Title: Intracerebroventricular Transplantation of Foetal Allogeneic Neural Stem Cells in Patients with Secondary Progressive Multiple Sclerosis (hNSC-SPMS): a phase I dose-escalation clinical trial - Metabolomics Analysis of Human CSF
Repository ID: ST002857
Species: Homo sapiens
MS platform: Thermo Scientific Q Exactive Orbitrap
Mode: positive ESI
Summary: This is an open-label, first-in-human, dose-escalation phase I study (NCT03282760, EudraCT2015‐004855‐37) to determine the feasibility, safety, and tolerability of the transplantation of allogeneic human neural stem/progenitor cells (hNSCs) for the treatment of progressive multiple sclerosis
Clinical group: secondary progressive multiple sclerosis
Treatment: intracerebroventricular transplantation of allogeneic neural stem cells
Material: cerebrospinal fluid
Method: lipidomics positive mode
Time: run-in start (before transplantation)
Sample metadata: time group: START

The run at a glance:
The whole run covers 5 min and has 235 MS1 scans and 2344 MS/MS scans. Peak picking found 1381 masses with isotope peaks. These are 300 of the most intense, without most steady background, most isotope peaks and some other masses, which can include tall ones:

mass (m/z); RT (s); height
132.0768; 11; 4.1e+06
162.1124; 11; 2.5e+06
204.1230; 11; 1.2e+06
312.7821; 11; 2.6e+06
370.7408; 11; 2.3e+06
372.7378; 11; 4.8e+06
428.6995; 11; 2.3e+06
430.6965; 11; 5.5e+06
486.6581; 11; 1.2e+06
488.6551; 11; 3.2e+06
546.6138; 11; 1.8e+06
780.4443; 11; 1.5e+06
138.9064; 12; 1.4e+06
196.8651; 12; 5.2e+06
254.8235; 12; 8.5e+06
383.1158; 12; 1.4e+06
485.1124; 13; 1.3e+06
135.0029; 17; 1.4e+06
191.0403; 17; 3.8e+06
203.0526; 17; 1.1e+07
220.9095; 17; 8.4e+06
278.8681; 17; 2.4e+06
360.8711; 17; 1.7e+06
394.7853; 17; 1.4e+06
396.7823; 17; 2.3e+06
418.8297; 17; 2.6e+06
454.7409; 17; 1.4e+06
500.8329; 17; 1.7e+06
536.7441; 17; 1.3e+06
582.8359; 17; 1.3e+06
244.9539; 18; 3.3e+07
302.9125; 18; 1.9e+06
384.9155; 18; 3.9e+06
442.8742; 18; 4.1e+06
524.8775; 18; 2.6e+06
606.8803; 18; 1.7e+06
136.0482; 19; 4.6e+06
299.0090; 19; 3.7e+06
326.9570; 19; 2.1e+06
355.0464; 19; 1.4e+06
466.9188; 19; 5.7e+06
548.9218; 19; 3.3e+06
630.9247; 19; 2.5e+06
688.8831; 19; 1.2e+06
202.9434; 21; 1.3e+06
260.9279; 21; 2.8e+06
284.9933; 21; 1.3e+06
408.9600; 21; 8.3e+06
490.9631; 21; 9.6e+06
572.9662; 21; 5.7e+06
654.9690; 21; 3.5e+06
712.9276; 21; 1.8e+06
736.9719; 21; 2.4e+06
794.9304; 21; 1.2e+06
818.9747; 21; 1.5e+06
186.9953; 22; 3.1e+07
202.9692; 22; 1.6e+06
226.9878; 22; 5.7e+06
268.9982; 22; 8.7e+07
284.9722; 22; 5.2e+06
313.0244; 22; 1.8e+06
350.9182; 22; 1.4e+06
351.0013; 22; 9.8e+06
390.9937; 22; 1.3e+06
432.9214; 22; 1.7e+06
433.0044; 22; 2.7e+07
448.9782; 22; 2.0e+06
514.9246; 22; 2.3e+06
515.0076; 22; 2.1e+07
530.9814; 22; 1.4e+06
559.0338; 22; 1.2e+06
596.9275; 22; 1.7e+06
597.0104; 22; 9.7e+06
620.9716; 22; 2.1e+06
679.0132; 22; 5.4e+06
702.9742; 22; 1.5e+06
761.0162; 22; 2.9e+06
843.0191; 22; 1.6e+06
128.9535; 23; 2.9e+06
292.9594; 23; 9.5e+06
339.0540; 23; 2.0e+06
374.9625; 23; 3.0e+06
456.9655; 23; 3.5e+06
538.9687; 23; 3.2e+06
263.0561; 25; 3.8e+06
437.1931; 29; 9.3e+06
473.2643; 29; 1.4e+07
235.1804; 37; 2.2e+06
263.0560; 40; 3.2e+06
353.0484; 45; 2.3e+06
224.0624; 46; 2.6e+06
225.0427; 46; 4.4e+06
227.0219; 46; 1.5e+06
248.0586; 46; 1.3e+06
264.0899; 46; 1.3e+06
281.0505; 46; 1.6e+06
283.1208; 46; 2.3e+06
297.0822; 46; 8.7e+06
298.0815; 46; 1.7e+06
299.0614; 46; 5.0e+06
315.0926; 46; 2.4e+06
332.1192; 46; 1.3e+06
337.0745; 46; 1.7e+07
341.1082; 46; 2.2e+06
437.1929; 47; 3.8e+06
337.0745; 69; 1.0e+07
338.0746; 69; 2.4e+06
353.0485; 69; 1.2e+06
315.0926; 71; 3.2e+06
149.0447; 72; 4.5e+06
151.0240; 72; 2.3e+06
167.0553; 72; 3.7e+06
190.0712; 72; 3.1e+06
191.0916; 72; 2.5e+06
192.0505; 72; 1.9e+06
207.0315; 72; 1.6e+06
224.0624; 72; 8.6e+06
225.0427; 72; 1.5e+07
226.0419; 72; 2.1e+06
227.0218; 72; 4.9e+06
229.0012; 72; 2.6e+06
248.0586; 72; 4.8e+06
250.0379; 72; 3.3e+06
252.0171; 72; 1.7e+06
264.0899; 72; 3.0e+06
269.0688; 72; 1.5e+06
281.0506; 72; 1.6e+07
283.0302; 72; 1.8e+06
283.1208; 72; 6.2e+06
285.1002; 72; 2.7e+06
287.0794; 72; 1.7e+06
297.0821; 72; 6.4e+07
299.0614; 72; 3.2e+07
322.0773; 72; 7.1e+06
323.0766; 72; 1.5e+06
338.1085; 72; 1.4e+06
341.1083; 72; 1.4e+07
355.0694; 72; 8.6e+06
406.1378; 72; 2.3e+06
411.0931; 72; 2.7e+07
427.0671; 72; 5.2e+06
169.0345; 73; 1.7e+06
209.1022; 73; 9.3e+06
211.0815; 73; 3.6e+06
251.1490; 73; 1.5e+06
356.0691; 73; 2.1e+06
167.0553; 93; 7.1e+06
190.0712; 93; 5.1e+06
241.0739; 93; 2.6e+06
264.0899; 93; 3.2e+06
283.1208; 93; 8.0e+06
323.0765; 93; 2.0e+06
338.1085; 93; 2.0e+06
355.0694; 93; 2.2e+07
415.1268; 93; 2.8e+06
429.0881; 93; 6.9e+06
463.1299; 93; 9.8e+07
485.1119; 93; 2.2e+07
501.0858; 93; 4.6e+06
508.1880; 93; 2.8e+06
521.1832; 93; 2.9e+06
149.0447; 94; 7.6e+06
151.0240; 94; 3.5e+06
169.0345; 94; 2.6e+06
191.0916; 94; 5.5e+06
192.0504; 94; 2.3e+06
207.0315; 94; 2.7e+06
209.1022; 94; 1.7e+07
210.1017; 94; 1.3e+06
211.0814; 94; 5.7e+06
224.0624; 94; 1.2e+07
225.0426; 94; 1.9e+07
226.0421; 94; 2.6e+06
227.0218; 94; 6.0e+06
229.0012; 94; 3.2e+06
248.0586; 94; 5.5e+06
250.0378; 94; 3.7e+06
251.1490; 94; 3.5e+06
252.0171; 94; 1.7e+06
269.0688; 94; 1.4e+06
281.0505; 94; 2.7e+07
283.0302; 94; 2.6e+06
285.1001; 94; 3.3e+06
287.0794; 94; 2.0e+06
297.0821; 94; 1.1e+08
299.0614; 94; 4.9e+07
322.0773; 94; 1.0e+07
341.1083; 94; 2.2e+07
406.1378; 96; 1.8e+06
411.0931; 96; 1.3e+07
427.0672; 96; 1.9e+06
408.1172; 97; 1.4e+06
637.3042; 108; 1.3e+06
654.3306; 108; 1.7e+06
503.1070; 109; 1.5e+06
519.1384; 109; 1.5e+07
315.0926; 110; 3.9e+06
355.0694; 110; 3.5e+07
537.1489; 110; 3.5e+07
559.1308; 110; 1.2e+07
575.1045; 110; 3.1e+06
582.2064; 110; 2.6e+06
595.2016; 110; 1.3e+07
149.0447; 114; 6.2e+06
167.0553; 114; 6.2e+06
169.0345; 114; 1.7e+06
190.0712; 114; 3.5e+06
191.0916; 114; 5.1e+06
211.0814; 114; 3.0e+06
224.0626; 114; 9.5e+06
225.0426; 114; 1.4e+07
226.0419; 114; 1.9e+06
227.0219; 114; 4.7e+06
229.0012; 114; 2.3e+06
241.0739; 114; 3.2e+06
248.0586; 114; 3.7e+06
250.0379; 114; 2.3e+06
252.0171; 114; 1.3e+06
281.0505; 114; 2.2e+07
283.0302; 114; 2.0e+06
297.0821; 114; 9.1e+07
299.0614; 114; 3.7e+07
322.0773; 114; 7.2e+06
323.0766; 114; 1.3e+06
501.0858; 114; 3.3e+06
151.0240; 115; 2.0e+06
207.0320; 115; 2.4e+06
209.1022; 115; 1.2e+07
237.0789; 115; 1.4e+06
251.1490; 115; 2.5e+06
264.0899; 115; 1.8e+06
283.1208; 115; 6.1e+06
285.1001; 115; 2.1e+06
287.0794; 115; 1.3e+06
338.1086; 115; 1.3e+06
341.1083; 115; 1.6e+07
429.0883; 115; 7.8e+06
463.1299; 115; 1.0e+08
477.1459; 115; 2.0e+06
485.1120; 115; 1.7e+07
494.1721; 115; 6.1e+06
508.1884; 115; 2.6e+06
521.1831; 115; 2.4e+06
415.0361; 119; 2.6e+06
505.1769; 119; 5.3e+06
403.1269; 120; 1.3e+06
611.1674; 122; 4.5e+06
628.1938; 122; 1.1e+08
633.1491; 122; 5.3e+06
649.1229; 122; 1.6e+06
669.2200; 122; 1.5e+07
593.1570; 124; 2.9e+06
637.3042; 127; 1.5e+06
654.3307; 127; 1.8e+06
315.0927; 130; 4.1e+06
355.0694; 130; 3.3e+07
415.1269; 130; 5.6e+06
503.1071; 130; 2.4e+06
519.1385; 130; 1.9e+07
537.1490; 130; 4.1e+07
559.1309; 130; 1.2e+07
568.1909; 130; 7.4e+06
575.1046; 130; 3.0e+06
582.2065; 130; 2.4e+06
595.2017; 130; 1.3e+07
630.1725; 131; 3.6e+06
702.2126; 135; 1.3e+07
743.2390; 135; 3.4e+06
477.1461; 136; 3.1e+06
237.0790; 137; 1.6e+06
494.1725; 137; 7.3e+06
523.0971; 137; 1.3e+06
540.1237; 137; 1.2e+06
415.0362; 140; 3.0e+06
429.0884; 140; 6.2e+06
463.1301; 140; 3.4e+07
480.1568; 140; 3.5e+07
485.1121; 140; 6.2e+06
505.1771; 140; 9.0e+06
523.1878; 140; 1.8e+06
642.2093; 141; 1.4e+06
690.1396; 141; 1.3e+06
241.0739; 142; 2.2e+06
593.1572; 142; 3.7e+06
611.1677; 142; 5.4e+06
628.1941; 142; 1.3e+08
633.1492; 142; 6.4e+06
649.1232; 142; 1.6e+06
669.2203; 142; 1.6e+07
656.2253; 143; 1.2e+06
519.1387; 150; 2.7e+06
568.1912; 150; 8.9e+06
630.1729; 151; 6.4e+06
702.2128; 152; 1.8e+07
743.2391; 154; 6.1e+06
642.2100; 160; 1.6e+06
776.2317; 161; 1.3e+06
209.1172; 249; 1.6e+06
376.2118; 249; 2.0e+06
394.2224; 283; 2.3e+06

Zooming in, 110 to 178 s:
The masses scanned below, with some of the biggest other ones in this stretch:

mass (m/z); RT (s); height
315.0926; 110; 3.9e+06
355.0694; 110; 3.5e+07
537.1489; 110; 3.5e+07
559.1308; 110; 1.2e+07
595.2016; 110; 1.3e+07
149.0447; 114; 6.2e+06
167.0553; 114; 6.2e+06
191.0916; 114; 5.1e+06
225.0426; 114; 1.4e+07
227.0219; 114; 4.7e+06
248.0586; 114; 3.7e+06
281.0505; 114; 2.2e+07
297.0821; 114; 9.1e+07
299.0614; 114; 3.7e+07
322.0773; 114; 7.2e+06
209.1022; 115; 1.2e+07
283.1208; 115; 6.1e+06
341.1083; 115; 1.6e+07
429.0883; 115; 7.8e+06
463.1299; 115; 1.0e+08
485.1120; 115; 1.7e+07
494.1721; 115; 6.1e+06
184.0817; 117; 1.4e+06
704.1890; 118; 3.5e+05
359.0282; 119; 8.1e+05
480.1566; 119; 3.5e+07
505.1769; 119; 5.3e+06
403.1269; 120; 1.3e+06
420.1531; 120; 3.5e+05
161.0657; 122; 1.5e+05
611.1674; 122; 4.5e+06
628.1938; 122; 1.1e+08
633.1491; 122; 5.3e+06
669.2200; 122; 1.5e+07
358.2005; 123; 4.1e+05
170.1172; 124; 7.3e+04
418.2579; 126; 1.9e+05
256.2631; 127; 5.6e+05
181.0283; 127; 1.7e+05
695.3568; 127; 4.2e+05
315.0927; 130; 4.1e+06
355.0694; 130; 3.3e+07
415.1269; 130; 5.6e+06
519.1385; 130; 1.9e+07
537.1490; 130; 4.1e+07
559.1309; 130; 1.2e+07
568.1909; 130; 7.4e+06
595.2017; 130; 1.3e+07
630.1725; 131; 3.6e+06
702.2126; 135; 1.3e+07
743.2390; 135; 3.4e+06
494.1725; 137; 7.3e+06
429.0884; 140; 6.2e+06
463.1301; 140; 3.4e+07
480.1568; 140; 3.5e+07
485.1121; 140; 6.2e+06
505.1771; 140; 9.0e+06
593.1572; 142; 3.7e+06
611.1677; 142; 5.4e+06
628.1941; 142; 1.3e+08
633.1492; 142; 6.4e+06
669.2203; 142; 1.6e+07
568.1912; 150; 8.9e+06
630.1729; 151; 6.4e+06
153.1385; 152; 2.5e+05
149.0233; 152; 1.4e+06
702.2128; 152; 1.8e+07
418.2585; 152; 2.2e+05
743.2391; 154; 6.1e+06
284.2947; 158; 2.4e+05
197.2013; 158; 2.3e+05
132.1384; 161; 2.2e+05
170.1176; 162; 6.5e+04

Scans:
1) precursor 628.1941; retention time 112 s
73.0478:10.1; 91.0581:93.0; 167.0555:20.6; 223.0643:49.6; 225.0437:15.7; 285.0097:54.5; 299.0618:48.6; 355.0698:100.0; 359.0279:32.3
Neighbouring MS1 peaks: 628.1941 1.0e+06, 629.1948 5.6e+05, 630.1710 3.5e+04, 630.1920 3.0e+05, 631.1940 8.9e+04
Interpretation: Likely siloxane background ion. (p = 0.95)

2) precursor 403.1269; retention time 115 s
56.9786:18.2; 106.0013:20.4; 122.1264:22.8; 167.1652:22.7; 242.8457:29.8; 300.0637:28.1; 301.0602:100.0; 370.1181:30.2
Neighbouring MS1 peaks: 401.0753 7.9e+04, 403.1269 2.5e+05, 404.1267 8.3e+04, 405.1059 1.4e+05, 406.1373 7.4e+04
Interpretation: Best ion formula, uncertain: C21H20N2NaO5+. A better scan would help confirm this. (p = 0.73).
Chance of each structure for C21H20N2O5 [M+Na]+:
  33% Varespladib, CCc1c(C(=O)C(N)=O)c2c(OCC(=O)O)cccc2n1Cc1ccccc1
  67% other
Peak formulas, by exact mass:
  300.0637 = C17H11NNaO3+ (C4H9NO2 lost)

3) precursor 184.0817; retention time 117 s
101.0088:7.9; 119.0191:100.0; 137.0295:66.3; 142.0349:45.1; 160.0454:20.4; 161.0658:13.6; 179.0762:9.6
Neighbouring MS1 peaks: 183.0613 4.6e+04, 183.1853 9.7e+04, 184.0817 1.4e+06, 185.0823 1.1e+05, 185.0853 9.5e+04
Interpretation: Reads as magnesium adduct ion (MgC7H14NO3+). (p = 0.67)

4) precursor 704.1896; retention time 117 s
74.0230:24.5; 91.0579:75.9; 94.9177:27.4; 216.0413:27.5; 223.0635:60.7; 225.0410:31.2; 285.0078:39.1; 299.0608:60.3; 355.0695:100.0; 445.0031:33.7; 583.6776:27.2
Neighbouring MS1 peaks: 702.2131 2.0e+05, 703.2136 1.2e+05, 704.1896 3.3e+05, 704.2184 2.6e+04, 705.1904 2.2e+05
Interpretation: Likely siloxane background ion. (p = 0.95)

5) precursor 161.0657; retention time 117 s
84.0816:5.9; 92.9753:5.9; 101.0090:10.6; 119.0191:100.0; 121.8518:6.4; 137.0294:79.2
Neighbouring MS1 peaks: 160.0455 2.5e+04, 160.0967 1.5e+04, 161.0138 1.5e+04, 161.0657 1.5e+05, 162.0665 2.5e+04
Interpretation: Reads as magnesium adduct ion (MgC5H13O4+). (p = 0.81)

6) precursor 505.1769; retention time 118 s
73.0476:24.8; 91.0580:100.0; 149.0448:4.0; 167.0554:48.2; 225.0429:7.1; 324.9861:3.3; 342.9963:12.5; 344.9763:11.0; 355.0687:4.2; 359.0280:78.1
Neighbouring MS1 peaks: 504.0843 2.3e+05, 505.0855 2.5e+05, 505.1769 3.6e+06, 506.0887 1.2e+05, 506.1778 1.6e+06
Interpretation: Likely siloxane background ion. (p = 0.95)

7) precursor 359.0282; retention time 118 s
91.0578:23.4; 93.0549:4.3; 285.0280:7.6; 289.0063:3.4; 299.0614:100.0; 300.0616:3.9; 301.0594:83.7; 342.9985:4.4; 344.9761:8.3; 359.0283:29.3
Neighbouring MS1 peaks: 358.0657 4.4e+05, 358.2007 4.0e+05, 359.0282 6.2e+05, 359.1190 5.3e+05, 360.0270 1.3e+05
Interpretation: Likely siloxane background ion. (p = 0.95) The spectrum may be mixed.

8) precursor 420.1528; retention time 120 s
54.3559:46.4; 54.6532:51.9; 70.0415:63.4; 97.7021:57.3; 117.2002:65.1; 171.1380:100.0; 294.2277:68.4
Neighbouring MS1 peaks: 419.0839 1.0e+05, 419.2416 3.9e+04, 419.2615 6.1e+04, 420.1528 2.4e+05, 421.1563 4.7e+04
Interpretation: Best ion formula, uncertain: C21H23N3NaO5+. Another ion of the same compound would help confirm this. Much of the strong signal is not assigned to this ion.

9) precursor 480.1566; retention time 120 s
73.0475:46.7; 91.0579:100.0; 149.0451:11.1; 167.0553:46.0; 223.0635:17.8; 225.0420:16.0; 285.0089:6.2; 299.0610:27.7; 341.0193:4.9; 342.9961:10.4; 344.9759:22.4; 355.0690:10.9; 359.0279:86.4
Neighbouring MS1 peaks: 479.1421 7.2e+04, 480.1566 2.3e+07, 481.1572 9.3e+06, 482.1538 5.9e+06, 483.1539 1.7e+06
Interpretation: Likely siloxane background ion. (p = 0.95)

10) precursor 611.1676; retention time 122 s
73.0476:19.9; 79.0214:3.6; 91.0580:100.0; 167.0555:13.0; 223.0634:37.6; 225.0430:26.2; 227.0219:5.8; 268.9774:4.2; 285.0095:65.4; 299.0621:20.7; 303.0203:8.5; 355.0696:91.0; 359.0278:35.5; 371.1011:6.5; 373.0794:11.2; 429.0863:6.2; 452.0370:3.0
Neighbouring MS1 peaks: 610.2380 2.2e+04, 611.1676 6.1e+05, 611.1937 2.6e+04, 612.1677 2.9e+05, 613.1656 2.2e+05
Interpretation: Likely siloxane background ion. (p = 0.95)

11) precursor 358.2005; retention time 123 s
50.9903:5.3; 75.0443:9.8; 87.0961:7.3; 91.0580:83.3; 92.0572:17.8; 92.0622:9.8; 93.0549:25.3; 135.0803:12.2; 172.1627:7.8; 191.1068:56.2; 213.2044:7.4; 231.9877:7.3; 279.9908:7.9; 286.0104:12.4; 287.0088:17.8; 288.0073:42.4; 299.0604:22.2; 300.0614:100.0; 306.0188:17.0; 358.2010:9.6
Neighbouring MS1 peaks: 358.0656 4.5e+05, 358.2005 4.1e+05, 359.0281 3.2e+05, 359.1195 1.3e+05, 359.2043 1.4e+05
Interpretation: Composition C21H28NO4+; not identified further. Much of the strong signal is not assigned to this ion. The spectrum may be mixed.

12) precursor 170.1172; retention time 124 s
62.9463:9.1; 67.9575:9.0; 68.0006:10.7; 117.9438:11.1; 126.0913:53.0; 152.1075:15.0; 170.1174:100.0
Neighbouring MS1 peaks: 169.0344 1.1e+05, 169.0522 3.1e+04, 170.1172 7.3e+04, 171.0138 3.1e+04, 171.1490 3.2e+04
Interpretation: Best ion formula, uncertain: C9H16NO2+. (p = 0.86).
Peak formulas, by exact mass:
  170.1174 = C9H16NO2+ precursor
  152.1075 = C9H14NO+ (H2O lost)
  126.0913 = C7H12NO+ (C2H4O lost)

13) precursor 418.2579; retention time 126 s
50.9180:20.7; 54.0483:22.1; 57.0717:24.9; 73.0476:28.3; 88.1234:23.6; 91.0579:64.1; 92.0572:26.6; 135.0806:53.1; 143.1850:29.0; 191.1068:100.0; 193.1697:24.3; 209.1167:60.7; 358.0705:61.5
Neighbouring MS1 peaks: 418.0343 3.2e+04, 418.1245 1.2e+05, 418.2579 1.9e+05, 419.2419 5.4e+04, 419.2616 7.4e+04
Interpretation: Best ion formula, uncertain: C24H36NO5+. A better scan would help confirm this. Much of the strong signal is not assigned to this ion.

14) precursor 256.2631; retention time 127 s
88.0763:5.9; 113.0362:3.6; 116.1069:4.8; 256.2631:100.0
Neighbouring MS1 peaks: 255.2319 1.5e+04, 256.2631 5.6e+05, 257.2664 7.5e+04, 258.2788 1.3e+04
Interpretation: Composition C16H34NO+; not identified further. (p = 1.00).
Chance of each structure for C16H33NO [M+H]+:
  30% Palmitamide, CCCCCCCCCCCCCCCC(N)=O
  3% N-decylhexanamide, CCCCCCCCCCNC(=O)CCCCC
  67% other
Peak formulas, by exact mass:
  256.2631 = C16H34NO+ precursor
  116.1069 = C6H14NO+ (C10H20 lost)
  88.0763 = C4H10NO+ (C12H24 lost)

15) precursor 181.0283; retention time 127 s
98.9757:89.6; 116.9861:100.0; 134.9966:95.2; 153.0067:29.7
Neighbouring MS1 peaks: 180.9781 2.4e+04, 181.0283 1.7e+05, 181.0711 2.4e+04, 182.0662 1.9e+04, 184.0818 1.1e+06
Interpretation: Reads as calcium adduct ion (CaC6H9N2O2+). (p = 0.89)

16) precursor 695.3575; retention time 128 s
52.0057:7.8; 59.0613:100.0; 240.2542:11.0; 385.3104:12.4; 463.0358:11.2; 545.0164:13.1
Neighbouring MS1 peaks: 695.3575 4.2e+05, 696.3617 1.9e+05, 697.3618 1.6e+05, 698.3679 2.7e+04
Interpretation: Best ion formula, uncertain: C35H57N2O8P2+. Another ion of the same compound would help confirm this. (p = 0.74).
Peak formulas, by exact mass:
  59.0613 = C2H7N2+

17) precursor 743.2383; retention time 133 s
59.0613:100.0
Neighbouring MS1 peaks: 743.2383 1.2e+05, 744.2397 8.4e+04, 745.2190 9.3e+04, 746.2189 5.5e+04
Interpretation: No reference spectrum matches. No formula scored well.

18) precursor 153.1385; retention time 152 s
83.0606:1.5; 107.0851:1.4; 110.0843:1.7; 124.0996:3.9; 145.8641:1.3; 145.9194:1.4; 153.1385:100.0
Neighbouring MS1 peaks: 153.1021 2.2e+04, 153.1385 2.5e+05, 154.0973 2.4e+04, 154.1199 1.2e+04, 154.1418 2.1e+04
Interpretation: Composition C9H17N2+; not identified further. (p = 0.99).
Peak formulas, by exact mass:
  153.1385 = C9H17N2+ precursor
  107.0851 = C8H11+ (CH6N2 lost)
  83.0606 = C4H7N2+ (C5H10 lost)

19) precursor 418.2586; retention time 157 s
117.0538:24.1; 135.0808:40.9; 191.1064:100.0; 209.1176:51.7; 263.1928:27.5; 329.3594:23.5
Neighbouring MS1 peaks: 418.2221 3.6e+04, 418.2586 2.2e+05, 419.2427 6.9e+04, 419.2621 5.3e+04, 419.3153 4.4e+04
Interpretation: Likely formula C24H32O5 ([M+NH4]+, ion C24H36NO5+). (p = 0.96).
Chance of each structure for C24H32O5 [M+NH4]+:
  27% CCCOCC(O)COc1ccc(C(C)(C)c2ccc(OCC3CO3)cc2)cc1
  16% CC(C)OCC(O)COc1ccc(C(C)(C)c2ccc(OCC3CO3)cc2)cc1 (in silico)
  57% other
Peak formulas, by exact mass:
  209.1176 = C12H17O3+
  191.1064 = C12H15O2+
  135.0808 = C9H11O+

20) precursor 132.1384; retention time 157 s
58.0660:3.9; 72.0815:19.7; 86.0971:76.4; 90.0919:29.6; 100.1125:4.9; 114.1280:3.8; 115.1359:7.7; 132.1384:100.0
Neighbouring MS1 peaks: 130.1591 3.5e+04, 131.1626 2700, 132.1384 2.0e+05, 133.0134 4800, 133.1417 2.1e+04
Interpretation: Composition C7H18NO+; not identified further. (p = 1.00).
Peak formulas, by exact mass:
  132.1384 = C7H18NO+ precursor
  114.1280 = C7H16N+ (H2O lost)
  100.1125 = C6H14N+ (CH4O lost)
  90.0919 = C4H12NO+ (C3H6 lost)
  86.0971 = C5H12N+ (C2H6O lost)
  72.0815 = C4H10N+ (C3H8O lost)
  58.0660 = C3H8N+ (C4H10O lost)

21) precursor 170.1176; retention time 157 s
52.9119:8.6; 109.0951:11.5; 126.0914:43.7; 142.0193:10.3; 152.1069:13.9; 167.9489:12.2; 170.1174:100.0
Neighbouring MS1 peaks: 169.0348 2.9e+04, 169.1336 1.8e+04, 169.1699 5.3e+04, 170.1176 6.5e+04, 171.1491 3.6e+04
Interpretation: Composition C9H16NO2+; not identified further. (p = 0.95).
Peak formulas, by exact mass:
  170.1174 = C9H16NO2+ precursor
  152.1069 = C9H14NO+ (H2O lost)
  126.0914 = C7H12NO+ (C2H4O lost)

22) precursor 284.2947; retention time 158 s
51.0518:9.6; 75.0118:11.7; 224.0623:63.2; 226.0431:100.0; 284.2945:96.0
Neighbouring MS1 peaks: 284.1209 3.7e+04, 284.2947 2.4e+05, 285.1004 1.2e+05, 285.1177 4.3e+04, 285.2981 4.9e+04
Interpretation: Best ion formula, uncertain: C18H38NO+. Much of the strong signal is not assigned to this ion.

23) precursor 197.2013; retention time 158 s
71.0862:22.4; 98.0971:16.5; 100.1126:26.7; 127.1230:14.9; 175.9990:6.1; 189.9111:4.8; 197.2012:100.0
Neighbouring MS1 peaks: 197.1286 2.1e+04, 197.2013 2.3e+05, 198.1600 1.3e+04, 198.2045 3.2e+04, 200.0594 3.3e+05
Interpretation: Composition C12H25N2+; not identified further. (p = 0.99).
Peak formulas, by exact mass:
  197.2012 = C12H25N2+ precursor
  127.1230 = C7H15N2+ (C5H10 lost)
  100.1126 = C6H14N+ (C6H11N lost)
  98.0971 = C6H12N+ (C6H13N lost)
  71.0862 = C5H11+ (C7H14N2 lost)

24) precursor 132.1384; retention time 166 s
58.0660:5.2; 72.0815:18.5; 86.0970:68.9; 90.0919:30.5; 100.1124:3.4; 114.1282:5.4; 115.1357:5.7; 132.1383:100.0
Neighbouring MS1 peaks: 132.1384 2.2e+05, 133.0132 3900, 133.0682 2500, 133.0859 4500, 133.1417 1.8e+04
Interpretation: Composition C7H18NO+; not identified further. (p = 1.00).
Peak formulas, by exact mass:
  132.1383 = C7H18NO+ precursor
  114.1282 = C7H16N+ (H2O lost)
  100.1124 = C6H14N+ (CH4O lost)
  90.0919 = C4H12NO+ (C3H6 lost)
  86.0970 = C5H12N+ (C2H6O lost)
  72.0815 = C4H10N+ (C3H8O lost)
  58.0660 = C3H8N+ (C4H10O lost)

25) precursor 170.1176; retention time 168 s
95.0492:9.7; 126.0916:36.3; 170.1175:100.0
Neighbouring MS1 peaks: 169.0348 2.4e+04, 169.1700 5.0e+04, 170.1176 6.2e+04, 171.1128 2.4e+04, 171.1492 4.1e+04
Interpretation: Composition C9H16NO2+; not identified further. (p = 0.99).
Peak formulas, by exact mass:
  170.1175 = C9H16NO2+ precursor
  126.0916 = C7H12NO+ (C2H4O lost)
  95.0492 = C6H7O+ (C3H9NO lost)

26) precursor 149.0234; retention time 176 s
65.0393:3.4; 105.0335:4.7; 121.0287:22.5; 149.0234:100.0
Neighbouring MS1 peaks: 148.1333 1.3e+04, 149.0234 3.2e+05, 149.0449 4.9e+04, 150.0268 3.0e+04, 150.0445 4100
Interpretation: Composition C8H5O3+; not identified further. (p = 0.99).
Peak formulas, by exact mass:
  149.0234 = C8H5O3+ precursor
  121.0287 = C7H5O2+ (CO lost)
  105.0335 = C7H5O+ (CO2 lost)
  65.0393 = C5H5+ (C3O3 lost)

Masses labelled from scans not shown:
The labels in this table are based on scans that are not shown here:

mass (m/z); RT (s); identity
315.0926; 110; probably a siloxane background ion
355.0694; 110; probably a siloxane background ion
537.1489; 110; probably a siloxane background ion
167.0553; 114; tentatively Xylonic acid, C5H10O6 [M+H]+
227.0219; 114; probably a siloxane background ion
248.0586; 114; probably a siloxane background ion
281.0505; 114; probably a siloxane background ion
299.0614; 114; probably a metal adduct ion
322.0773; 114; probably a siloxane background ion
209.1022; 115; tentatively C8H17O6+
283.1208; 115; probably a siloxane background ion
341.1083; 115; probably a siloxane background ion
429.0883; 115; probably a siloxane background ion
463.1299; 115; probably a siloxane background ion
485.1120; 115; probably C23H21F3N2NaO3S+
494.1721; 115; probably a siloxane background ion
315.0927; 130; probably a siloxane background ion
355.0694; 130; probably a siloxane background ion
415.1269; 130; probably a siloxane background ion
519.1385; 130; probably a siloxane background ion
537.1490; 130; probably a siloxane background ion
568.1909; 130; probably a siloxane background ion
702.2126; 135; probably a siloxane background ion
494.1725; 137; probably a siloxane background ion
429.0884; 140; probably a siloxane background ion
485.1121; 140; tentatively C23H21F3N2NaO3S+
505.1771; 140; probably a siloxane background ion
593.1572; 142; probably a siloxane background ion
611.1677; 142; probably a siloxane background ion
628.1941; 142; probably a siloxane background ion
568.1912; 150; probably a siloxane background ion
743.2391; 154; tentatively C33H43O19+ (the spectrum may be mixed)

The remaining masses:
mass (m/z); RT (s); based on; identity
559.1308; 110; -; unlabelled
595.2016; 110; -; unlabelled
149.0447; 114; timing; probably [M+H-H2O]+ of the molecule that gives 167.0553 (tentatively Xylonic acid)
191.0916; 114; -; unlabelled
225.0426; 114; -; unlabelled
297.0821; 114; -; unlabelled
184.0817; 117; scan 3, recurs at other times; probably a magnesium adduct ion (perhaps background, or a peak's tail)
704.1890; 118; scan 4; probably a siloxane background ion
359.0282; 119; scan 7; probably a siloxane background ion
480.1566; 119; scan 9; probably a siloxane background ion
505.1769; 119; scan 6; probably a siloxane background ion
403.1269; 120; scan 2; tentatively C21H20N2NaO5+
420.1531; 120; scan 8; tentatively C21H23N3NaO5+ (the spectrum may be mixed)
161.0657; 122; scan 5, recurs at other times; probably a magnesium adduct ion (perhaps background, or a peak's tail)
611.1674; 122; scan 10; probably a siloxane background ion
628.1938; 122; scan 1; probably a siloxane background ion
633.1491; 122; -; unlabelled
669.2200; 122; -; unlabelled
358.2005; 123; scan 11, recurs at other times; probably C21H28NO4+ (the spectrum may be mixed) (perhaps background, or a peak's tail)
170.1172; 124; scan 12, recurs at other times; tentatively C9H16NO2+ (perhaps background, or a peak's tail)
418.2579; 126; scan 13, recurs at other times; tentatively C24H36NO5+ (the spectrum may be mixed) (perhaps background, or a peak's tail)
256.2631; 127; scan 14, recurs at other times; C16H34NO+ (perhaps background, or a peak's tail)
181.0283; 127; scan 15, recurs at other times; probably a calcium adduct ion (perhaps background, or a peak's tail)
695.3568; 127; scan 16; tentatively C35H57N2O8P2+
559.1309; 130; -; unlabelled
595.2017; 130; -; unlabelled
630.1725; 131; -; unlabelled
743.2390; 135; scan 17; unlabelled
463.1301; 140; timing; probably [M+H]+ of the molecule that gives 485.1121 (tentatively C23H21F3N2O3S)
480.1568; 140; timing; probably [M+NH4]+ of the molecule that gives 485.1121 (tentatively C23H21F3N2O3S)
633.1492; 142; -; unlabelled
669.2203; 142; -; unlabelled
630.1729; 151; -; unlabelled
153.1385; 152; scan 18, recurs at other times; C9H17N2+ (perhaps background, or a peak's tail)
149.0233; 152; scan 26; C8H5O3+
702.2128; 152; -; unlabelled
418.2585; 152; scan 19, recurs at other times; probably C24H32O5 [M+NH4]+ (perhaps background, or a peak's tail)
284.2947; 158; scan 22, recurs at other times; tentatively C18H38NO+ (the spectrum may be mixed) (perhaps background, or a peak's tail)
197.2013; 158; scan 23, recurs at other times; C12H25N2+ (perhaps background, or a peak's tail)
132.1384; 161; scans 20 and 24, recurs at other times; C7H18NO+ (perhaps background, or a peak's tail)
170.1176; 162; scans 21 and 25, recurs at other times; C9H16NO2+ (perhaps background, or a peak's tail)

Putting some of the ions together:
- At 114 s, 2 masses probably come from one molecule, tentatively Xylonic acid (C5H10O6): 167.0553 [M+H]+ and 149.0447 [M+H-H2O]+.
- At 140 s, 3 masses probably come from one molecule, C23H21F3N2O3S: 485.1121 [M+Na]+, 463.1301 [M+H]+ and 480.1568 [M+NH4]+.